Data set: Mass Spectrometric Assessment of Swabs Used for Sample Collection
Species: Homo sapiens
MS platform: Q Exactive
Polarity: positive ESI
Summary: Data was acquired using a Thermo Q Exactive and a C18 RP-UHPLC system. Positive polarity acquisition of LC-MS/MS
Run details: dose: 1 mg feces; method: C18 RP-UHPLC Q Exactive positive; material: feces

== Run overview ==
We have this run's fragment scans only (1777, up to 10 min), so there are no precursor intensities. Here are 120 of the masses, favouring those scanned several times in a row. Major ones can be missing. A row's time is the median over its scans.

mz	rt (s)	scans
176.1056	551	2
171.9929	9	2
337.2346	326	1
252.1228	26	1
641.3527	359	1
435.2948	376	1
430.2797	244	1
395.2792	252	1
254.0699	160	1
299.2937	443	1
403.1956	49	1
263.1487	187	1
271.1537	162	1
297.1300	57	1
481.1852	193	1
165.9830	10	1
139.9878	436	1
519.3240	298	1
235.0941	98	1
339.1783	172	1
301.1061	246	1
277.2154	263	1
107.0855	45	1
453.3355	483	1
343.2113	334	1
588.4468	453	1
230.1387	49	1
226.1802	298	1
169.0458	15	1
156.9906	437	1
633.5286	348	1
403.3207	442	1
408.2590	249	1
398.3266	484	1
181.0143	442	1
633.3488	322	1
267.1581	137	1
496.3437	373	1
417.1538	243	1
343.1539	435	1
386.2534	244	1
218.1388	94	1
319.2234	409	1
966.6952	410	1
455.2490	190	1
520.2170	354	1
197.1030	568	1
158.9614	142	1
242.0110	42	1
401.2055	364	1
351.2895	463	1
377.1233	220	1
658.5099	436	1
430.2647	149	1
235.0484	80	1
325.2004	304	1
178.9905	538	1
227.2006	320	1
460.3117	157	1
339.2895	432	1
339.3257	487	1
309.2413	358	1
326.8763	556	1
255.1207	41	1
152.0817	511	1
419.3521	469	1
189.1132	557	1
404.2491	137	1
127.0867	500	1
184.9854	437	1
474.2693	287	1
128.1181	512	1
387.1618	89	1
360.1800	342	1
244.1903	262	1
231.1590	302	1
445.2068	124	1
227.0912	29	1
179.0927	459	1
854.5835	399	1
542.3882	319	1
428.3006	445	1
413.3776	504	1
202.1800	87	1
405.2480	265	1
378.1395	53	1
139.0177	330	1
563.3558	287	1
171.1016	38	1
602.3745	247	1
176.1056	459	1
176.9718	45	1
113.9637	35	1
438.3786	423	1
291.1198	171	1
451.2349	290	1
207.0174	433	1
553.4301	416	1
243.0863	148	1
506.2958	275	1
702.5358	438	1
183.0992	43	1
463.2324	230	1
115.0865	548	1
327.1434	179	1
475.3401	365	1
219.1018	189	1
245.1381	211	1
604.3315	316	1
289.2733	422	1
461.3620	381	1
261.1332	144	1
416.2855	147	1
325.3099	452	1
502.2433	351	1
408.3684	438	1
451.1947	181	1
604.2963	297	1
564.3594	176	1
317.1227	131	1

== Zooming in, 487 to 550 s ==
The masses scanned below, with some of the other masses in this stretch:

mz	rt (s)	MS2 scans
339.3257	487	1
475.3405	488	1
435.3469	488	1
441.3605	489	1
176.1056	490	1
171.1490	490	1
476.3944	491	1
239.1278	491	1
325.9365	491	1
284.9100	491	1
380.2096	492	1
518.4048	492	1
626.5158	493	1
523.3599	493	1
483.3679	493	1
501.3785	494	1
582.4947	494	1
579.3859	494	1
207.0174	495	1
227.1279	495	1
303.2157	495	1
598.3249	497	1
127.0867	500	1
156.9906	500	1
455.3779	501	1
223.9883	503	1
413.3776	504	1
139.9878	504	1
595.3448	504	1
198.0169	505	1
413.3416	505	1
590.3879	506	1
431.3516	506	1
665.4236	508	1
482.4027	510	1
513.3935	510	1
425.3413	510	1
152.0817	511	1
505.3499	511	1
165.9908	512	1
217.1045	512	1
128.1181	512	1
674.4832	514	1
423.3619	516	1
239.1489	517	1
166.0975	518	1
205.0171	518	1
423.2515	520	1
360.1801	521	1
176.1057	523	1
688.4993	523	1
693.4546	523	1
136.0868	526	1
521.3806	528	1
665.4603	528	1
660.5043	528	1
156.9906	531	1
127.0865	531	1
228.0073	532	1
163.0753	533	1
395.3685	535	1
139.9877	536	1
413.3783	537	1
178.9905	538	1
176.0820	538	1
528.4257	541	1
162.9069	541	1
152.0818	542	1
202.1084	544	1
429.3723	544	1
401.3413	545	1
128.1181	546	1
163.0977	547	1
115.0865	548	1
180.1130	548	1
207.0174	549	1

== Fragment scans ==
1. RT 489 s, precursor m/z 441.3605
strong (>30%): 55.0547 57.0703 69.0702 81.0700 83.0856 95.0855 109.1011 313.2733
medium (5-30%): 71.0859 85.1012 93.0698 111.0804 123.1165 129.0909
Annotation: By mass alone: 123.1165 C9H15+, 109.1011 C8H13+, 95.0855 C7H11+, 93.0698 C7H9+, 85.1012 C6H13+, 83.0856 C6H11+, 81.0700 C6H9+, 71.0859 C5H11+, 69.0702 C5H9+, 57.0703 C4H9+, 55.0547 C4H7+.

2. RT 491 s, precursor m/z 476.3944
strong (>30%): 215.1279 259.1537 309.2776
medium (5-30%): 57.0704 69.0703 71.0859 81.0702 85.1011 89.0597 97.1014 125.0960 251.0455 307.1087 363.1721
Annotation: By mass alone: 97.1014 C7H13+, 89.0597 C4H9O2+, 85.1011 C6H13+, 81.0702 C6H9+, 71.0859 C5H11+, 69.0703 C5H9+, 57.0704 C4H9+. Ranked ion formulas (unconfirmed): C26H54NO6+ 0.31.

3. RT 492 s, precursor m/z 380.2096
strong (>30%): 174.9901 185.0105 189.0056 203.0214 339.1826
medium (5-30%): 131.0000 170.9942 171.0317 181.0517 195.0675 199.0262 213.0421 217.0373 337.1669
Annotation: Reads as metal adduct ion.

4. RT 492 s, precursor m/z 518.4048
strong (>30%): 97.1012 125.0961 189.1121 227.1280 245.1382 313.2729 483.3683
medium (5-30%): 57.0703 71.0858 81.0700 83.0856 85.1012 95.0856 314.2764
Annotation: Tentative composition C28H56NO7+.
Fragment ions:
57.0703: C4H9+
71.0858: C5H11+
81.0700: C6H9+
83.0856: C6H11+
85.1012: C6H13+
95.0856: C7H11+
97.1012: C7H13+
125.0961: C8H13O+
189.1121: C9H17O4+
227.1280: C12H19O4+
245.1382: C12H21O5+
313.2729: C19H37O3+
483.3683: C28H51O6+ loss of H2O + NH3

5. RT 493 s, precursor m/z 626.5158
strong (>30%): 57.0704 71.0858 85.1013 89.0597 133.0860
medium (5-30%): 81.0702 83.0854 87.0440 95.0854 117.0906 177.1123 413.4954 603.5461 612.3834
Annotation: Tentatively CCCCCCCCCCCCCCCCCOCCOCCOCCOCCOCCOCCOCCOCCO or a related isomer (C33H68O9, [M+NH4]+). Class: Organooxygen compounds.
Fragment ions:
57.0704: C4H9+
71.0858: C5H11+
81.0702: C6H9+
83.0854: C6H11+
85.1013: C6H13+
87.0440: C4H7O2+
95.0854: C7H11+
117.0906: C6H13O2+
Structure candidates for C33H68O9 [M+NH4]+, most likely first:
0.39 CCCCCCCCCCCCCCCCCOCCOCCOCCOCCOCCOCCOCCOCCO
0.07 CCCCCCCCCCCCCCCOCC(C)OCC(C)OCCOCCOCCOCCOCCOCCO
0.54 none of these

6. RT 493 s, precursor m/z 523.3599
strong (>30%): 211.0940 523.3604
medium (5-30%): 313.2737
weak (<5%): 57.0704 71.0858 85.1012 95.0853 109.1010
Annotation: Tentative composition C28H52NaO7+.
Fragment ions:
57.0704: C4H9+
71.0858: C5H11+
85.1012: C6H13+
95.0853: C7H11+
109.1010: C8H13+
211.0940: C9H16NaO4+
313.2737: C19H37O3+
523.3604: C28H52NaO7+ precursor

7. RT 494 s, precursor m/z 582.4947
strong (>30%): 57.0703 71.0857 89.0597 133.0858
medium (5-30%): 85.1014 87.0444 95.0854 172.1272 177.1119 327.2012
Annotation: Tentatively CCCCCCCCCCCCCCCCCOCCOCCOCCOCCOCCOCCOCCO or a related isomer (C31H64O8, [M+NH4]+). Class: Organooxygen compounds.
Fragment ions:
57.0703: C4H9+
71.0857: C5H11+
85.1014: C6H13+
87.0444: C4H7O2+
95.0854: C7H11+
327.2012: C14H31O8+

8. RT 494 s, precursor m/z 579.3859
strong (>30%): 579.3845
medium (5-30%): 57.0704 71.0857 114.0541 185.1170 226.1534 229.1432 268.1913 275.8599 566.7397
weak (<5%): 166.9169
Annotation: Tentative composition C31H56NaO8+. This scan alone may not settle the call.
Fragment ions:
57.0704: C4H9+
71.0857: C5H11+
185.1170: C10H17O3+
229.1432: C12H21O4+
579.3845: C31H56NaO8+ precursor

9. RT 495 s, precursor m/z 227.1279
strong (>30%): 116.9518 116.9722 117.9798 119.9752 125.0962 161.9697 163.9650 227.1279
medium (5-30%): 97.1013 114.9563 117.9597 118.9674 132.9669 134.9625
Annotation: Tentative composition C12H19O4+. This scan alone may not settle the call. Much of the strong signal is not assigned to this ion.

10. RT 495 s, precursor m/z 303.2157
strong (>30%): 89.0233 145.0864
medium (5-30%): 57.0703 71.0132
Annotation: Tentatively dibutyl 2-butoxybutanedioate, CCCCOC(=O)CC(OCCCC)C(=O)OCCCC (C16H30O5, [M+H]+).
Fragment ions:
57.0703: C4H9+
71.0132: C3H3O2+
89.0233: C3H5O3+
145.0864: C7H13O3+
Structure candidates for C16H30O5 [M+H]+, most likely first:
0.60 dibutyl 2-butoxybutanedioate, CCCCOC(=O)CC(OCCCC)C(=O)OCCCC
0.09 bis(2-methylpropyl) 2-(2-methylpropoxy)butanedioate, CC(C)COC(=O)CC(OCC(C)C)C(=O)OCC(C)C
0.31 none of these

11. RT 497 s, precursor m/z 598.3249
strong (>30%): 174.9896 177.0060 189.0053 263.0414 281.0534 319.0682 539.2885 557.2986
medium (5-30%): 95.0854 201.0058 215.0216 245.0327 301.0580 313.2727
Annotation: By mass alone: 95.0854 C7H11+.

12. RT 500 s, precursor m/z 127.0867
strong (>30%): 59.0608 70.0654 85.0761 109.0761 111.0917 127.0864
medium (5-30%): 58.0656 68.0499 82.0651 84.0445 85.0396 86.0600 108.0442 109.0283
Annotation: Likely formula C6H10N2O ([M+H]+, ion C6H11N2O+).
Fragment ions:
58.0656: C3H8N+ loss of C3H3NO
59.0608: C2H7N2+ loss of C4H4O
68.0499: C4H6N+ loss of C2H5NO
70.0654: C4H8N+ loss of C2H3NO
82.0651: C5H8N+ loss of CH3NO
84.0445: C4H6NO+ loss of C2H5N
85.0396: C3H5N2O+ loss of C3H6
85.0761: C4H9N2+ loss of C2H2O
86.0600: C4H8NO+ loss of C2H3N
109.0761: C6H9N2+ loss of H2O
127.0864: C6H11N2O+ precursor

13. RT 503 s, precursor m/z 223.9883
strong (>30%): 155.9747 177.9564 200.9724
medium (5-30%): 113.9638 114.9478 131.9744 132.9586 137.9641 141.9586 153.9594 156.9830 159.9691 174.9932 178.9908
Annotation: Reads as inorganic or metal-containing ion.

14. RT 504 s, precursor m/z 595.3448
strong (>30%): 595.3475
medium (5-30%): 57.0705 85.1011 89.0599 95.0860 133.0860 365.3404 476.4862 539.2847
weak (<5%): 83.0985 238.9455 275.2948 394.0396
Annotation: Tentative composition C30H52NaO10+.
Fragment ions:
57.0705: C4H9+
85.1011: C6H13+
89.0599: C4H9O2+
95.0860: C7H11+
133.0860: C6H13O3+
539.2847: C26H44NaO10+ loss of C4H8
595.3475: C30H52NaO10+ precursor

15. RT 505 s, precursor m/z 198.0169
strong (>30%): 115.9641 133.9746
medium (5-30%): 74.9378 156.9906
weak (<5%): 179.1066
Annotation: Reads as inorganic or metal-containing ion.

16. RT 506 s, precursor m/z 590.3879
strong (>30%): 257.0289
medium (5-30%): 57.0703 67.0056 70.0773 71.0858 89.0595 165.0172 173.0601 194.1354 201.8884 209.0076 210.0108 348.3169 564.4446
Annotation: Tentative composition C30H56NO10+. This ion alone may not settle the call.
Fragment ions:
57.0703: C4H9+
71.0858: C5H11+
89.0595: C4H9O2+
173.0601: C11H9O2+
209.0076: C9H5O6+
257.0289: C10H9O8+

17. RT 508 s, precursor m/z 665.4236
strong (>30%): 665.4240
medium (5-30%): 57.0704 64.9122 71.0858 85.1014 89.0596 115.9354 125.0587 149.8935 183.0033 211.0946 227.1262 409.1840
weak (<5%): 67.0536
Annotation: Tentative composition C35H62NaO10+.
Fragment ions:
57.0704: C4H9+
67.0536: C5H7+
71.0858: C5H11+
85.1014: C6H13+
211.0946: C9H16NaO4+
227.1262: C10H20NaO4+
409.1840: C19H30NaO8+
665.4240: C35H62NaO10+ precursor

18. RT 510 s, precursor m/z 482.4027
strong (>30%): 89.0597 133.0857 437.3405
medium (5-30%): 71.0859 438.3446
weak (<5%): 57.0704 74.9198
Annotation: By mass alone: 89.0597 C4H9O2+, 71.0859 C5H11+. Often a marker: 89.0597 (polyethylene glycol unit); isomers are possible.

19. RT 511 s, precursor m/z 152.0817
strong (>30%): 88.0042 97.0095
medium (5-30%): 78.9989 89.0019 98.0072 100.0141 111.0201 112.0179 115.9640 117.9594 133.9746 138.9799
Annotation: Tentative composition C7H10N3O+. This spectrum alone may not be enough to confirm it. Much of the strong signal is not assigned to this ion.

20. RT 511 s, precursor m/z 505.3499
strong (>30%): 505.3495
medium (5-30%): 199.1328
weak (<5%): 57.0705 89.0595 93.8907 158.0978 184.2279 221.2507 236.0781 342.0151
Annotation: Tentative composition C30H49O6+. This scan alone may not settle the call.
Fragment ions:
57.0705: C4H9+
199.1328: C11H19O3+
505.3495: C30H49O6+ precursor
Structure candidates for C30H48O6 [M+H]+, most likely first:
0.17 CC(C)(C)OC(Cc1ccccc1)C(=O)C(C)(C)C(C)(C)OCCC(CC(=O)O)CC(=O)C(C)(C)C
0.09 CC(C)(C)OC(Cc1ccccc1)C(=O)C(C)(C)C(C)(C)OCCCC(CC(=O)O)C(=O)C(C)(C)C
0.03 CC(=O)OCC1OC(OCCCCCCCCCCCC(=O)OCc2ccccc2)C(C)C(C)C1C
0.71 none of these

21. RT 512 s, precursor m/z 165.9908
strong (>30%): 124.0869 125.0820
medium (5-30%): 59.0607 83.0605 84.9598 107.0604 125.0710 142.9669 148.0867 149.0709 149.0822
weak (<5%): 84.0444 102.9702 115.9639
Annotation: Reads as inorganic or metal-containing ion. This scan alone may not settle the call.

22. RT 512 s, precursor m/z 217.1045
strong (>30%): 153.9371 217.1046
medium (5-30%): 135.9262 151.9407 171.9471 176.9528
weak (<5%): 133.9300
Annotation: Reads as inorganic or metal-containing ion.

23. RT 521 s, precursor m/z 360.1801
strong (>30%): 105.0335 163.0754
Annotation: Tentatively Di(propylene glycol) dibenzoate, CC(COCC(C)OC(=O)c1ccccc1)OC(=O)c1ccccc1 (C20H22O5, [M+NH4]+). Class: Benzene and substituted derivatives.
Fragment ions:
105.0335: C7H5O+
163.0754: C10H11O2+
Structure candidates for C20H22O5 [M+NH4]+, most likely first:
0.63 Di(propylene glycol) dibenzoate, CC(COCC(C)OC(=O)c1ccccc1)OC(=O)c1ccccc1
0.14 2-(2-benzoyloxypropoxy)propyl benzoate, CC(COC(=O)c1ccccc1)OCC(C)OC(=O)c1ccccc1
0.06 2-(1-benzoyloxypropan-2-yloxy)propyl benzoate, CC(COC(=O)c1ccccc1)OC(C)COC(=O)c1ccccc1
0.04 3-(3-benzoyloxypropoxy)propyl benzoate, O=C(OCCCOCCCOC(=O)c1ccccc1)c1ccccc1
0.13 none of these

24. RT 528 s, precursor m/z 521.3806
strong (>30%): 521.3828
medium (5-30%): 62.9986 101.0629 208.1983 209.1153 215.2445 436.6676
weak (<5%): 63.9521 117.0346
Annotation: Tentative composition C29H54NaO6+.

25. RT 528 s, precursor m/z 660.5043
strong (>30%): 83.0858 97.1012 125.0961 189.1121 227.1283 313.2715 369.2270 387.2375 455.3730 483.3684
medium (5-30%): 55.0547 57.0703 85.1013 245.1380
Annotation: Tentative composition C36H70NO9+.
Fragment ions:
55.0547: C4H7+
57.0703: C4H9+
83.0858: C6H11+
85.1013: C6H13+
97.1012: C7H13+
125.0961: C8H13O+
189.1121: C9H17O4+
227.1283: C12H19O4+
245.1380: C12H21O5+
387.2375: C20H35O7+
455.3730: C27H51O5+
483.3684: C28H51O6+

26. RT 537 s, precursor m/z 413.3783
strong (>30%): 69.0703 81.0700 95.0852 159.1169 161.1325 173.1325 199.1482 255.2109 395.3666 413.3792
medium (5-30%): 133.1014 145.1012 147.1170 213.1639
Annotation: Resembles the [M+H-H2O]+ spectrum of 7alpha-Hydroxycholesterol (CC(C)CCCC(C)C1CCC2C3C(O)C=C4CC(O)CCC4(C)C3CCC12C, m/z 385.3465); the precursor differs by +C2H4. Ion formula C29H49O+.
Fragment ions:
69.0703: C5H9+
81.0700: C6H9+
95.0852: C7H11+
133.1014: C10H13+
145.1012: C11H13+
147.1170: C11H15+
159.1169: C12H15+
161.1325: C12H17+
173.1325: C13H17+
199.1482: C15H19+
213.1639: C16H21+
255.2109: C19H27+
395.3666: C29H47+ loss of H2O
413.3792: C29H49O+ precursor

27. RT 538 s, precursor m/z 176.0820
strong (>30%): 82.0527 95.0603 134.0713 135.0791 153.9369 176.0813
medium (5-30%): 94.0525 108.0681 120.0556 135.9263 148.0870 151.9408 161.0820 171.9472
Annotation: Ion formula C9H10N3O+; adduct and structure open.
Fragment ions:
94.0525: C5H6N2+•
95.0603: C5H7N2+ loss of C4H3NO
120.0556: C6H6N3+ loss of C3H4O
134.0713: C7H8N3+ loss of C2H2O
135.0791: C7H9N3+•
148.0870: C8H10N3+ loss of CO
176.0813: C9H10N3O+ precursor

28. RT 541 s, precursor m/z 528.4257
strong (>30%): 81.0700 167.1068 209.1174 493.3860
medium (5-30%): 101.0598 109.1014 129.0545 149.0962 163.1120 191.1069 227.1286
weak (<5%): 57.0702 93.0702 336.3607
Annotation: Ion formula C30H58NO6+; adduct and structure open.
Fragment ions:
57.0702: C4H9+
81.0700: C6H9+
93.0702: C7H9+
101.0598: C5H9O2+
109.1014: C8H13+
129.0545: C6H9O3+
149.0962: C10H13O+
163.1120: C11H15O+
167.1068: C10H15O2+
191.1069: C12H15O2+
209.1174: C12H17O3+
227.1286: C12H19O4+
336.3607: C23H46N+
493.3860: C30H53O5+ loss of H2O + NH3

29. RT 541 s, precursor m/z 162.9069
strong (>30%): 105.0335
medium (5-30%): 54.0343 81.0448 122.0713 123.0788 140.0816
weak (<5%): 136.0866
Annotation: Unknown.

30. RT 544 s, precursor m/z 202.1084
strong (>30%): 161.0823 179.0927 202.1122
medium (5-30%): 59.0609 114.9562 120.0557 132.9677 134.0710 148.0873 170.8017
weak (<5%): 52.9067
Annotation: Ion formula C10H12N5+; adduct and structure open.
Fragment ions:
59.0609: C2H7N2+
120.0557: C6H6N3+ loss of C4H6N2
134.0710: C7H8N3+ loss of C3H4N2
148.0873: C8H10N3+ loss of C2H2N2
161.0823: C8H9N4+ loss of C2H3N

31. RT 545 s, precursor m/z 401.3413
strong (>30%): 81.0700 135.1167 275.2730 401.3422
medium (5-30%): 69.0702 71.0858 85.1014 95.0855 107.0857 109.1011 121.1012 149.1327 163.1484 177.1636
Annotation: Ion formula C27H45O2+; adduct and structure open.
Fragment ions:
69.0702: C5H9+
71.0858: C5H11+
81.0700: C6H9+
85.1014: C6H13+
95.0855: C7H11+
107.0857: C8H11+
109.1011: C8H13+
121.1012: C9H13+
135.1167: C10H15+
149.1327: C11H17+
163.1484: C12H19+
177.1636: C13H21+
275.2730: C20H35+
401.3422: C27H45O2+ precursor

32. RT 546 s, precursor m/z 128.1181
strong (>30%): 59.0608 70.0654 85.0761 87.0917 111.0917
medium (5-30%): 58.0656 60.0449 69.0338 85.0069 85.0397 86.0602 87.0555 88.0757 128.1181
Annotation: Ion formula C6H14N3+; adduct and structure open.
Fragment ions:
58.0656: C3H8N+ loss of C3H6N2
59.0608: C2H7N2+ loss of C4H7N
70.0654: C4H8N+ loss of C2H6N2
85.0761: C4H9N2+ loss of C2H5N
87.0917: C4H11N2+ loss of C2H3N
111.0917: C6H11N2+ loss of NH3
128.1181: C6H14N3+ precursor

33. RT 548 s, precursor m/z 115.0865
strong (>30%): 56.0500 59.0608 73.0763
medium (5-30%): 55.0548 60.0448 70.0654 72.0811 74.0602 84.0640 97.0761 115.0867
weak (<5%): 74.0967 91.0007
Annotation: Likely formula C5H10N2O ([M+H]+, ion C5H11N2O+).
Fragment ions:
55.0548: C4H7+ loss of CH4N2O
56.0500: C3H6N+ loss of C2H5NO
59.0608: C2H7N2+ loss of C3H4O
60.0448: C2H6NO+ loss of C3H5N
70.0654: C4H8N+ loss of CH3NO
72.0811: C4H10N+ loss of HNCO
73.0763: C3H9N2+ loss of C2H2O
74.0602: C3H8NO+ loss of C2H3N
97.0761: C5H9N2+ loss of H2O
115.0867: C5H11N2O+ precursor
Structure candidates for C5H10N2O [M+H]+, most likely first:
0.06 N-(1-aminopropylidene)acetamide, CCC(N)=NC(C)=O
0.05 N-ethanimidoyl-N-methylacetamide, CC(=N)N(C)C(C)=O
0.89 none of these

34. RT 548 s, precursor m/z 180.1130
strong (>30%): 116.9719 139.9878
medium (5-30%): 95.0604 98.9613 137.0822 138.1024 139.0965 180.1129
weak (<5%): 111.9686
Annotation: Tentative composition C9H14N3O+. This spectrum alone may not be enough to confirm it. Much of the strong signal is not assigned to this ion.

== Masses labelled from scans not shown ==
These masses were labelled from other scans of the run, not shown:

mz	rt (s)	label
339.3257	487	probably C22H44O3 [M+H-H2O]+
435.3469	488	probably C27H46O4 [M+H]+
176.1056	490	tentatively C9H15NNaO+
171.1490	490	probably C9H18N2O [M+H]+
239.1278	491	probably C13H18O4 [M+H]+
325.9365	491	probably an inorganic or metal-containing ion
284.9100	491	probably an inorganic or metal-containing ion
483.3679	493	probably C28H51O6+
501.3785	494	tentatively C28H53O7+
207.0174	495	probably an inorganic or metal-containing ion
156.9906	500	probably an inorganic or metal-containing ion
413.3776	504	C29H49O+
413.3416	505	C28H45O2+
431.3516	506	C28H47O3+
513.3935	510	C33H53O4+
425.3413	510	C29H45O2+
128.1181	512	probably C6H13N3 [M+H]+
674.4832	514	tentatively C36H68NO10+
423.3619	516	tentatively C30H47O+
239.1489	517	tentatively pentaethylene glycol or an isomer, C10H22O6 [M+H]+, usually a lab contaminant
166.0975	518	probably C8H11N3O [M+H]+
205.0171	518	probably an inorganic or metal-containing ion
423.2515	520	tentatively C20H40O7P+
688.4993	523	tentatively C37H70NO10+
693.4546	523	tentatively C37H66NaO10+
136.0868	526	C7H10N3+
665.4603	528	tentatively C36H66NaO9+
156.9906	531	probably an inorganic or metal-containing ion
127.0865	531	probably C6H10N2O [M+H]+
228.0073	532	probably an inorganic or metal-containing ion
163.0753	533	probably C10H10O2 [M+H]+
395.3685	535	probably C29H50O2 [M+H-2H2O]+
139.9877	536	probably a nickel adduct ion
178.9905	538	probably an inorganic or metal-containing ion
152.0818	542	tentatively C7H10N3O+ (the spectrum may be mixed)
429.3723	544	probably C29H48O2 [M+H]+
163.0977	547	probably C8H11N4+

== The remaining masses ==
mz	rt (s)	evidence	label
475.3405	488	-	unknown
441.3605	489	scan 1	unknown
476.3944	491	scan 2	unknown
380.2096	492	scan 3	probably a metal adduct ion
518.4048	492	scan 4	tentatively C28H56NO7+
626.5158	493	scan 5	tentatively CCCCCCCCCCCCCCCCCOCCOCCOCCOCCOCCOCCOCCOCCO or an isomer, C33H68O9 [M+NH4]+, usually a lab contaminant
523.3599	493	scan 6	tentatively C28H52NaO7+
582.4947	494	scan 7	tentatively CCCCCCCCCCCCCCCCCOCCOCCOCCOCCOCCOCCOCCO or an isomer, C31H64O8 [M+NH4]+, usually a lab contaminant
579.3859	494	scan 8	tentatively C31H56NaO8+
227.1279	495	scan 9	tentatively C12H19O4+ (the spectrum may be mixed)
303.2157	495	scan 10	tentatively dibutyl 2-butoxybutanedioate, C16H30O5 [M+H]+, usually a lab contaminant
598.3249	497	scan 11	unknown
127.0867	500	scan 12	probably C6H10N2O [M+H]+
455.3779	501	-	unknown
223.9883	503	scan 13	probably an inorganic or metal-containing ion
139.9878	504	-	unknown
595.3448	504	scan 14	tentatively C30H52NaO10+
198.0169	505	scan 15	probably an inorganic or metal-containing ion
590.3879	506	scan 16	tentatively C30H56NO10+
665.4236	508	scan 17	tentatively C35H62NaO10+
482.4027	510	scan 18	unknown
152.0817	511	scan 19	tentatively C7H10N3O+ (the spectrum may be mixed)
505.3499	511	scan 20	tentatively C30H49O6+
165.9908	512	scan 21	probably an inorganic or metal-containing ion
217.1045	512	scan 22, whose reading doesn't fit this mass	unknown
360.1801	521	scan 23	tentatively Di(propylene glycol) dibenzoate, C20H22O5 [M+NH4]+, usually a lab contaminant
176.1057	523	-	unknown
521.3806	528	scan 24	tentatively C29H54NaO6+
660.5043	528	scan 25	tentatively C36H70NO9+
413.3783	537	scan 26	C29H49O+
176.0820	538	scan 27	C9H10N3O+
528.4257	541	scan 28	C30H58NO6+
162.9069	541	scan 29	unknown
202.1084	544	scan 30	C10H12N5+
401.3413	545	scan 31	C27H45O2+
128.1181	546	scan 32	C6H14N3+
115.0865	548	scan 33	probably C5H10N2O [M+H]+
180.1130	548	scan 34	tentatively C9H14N3O+ (the spectrum may be mixed)
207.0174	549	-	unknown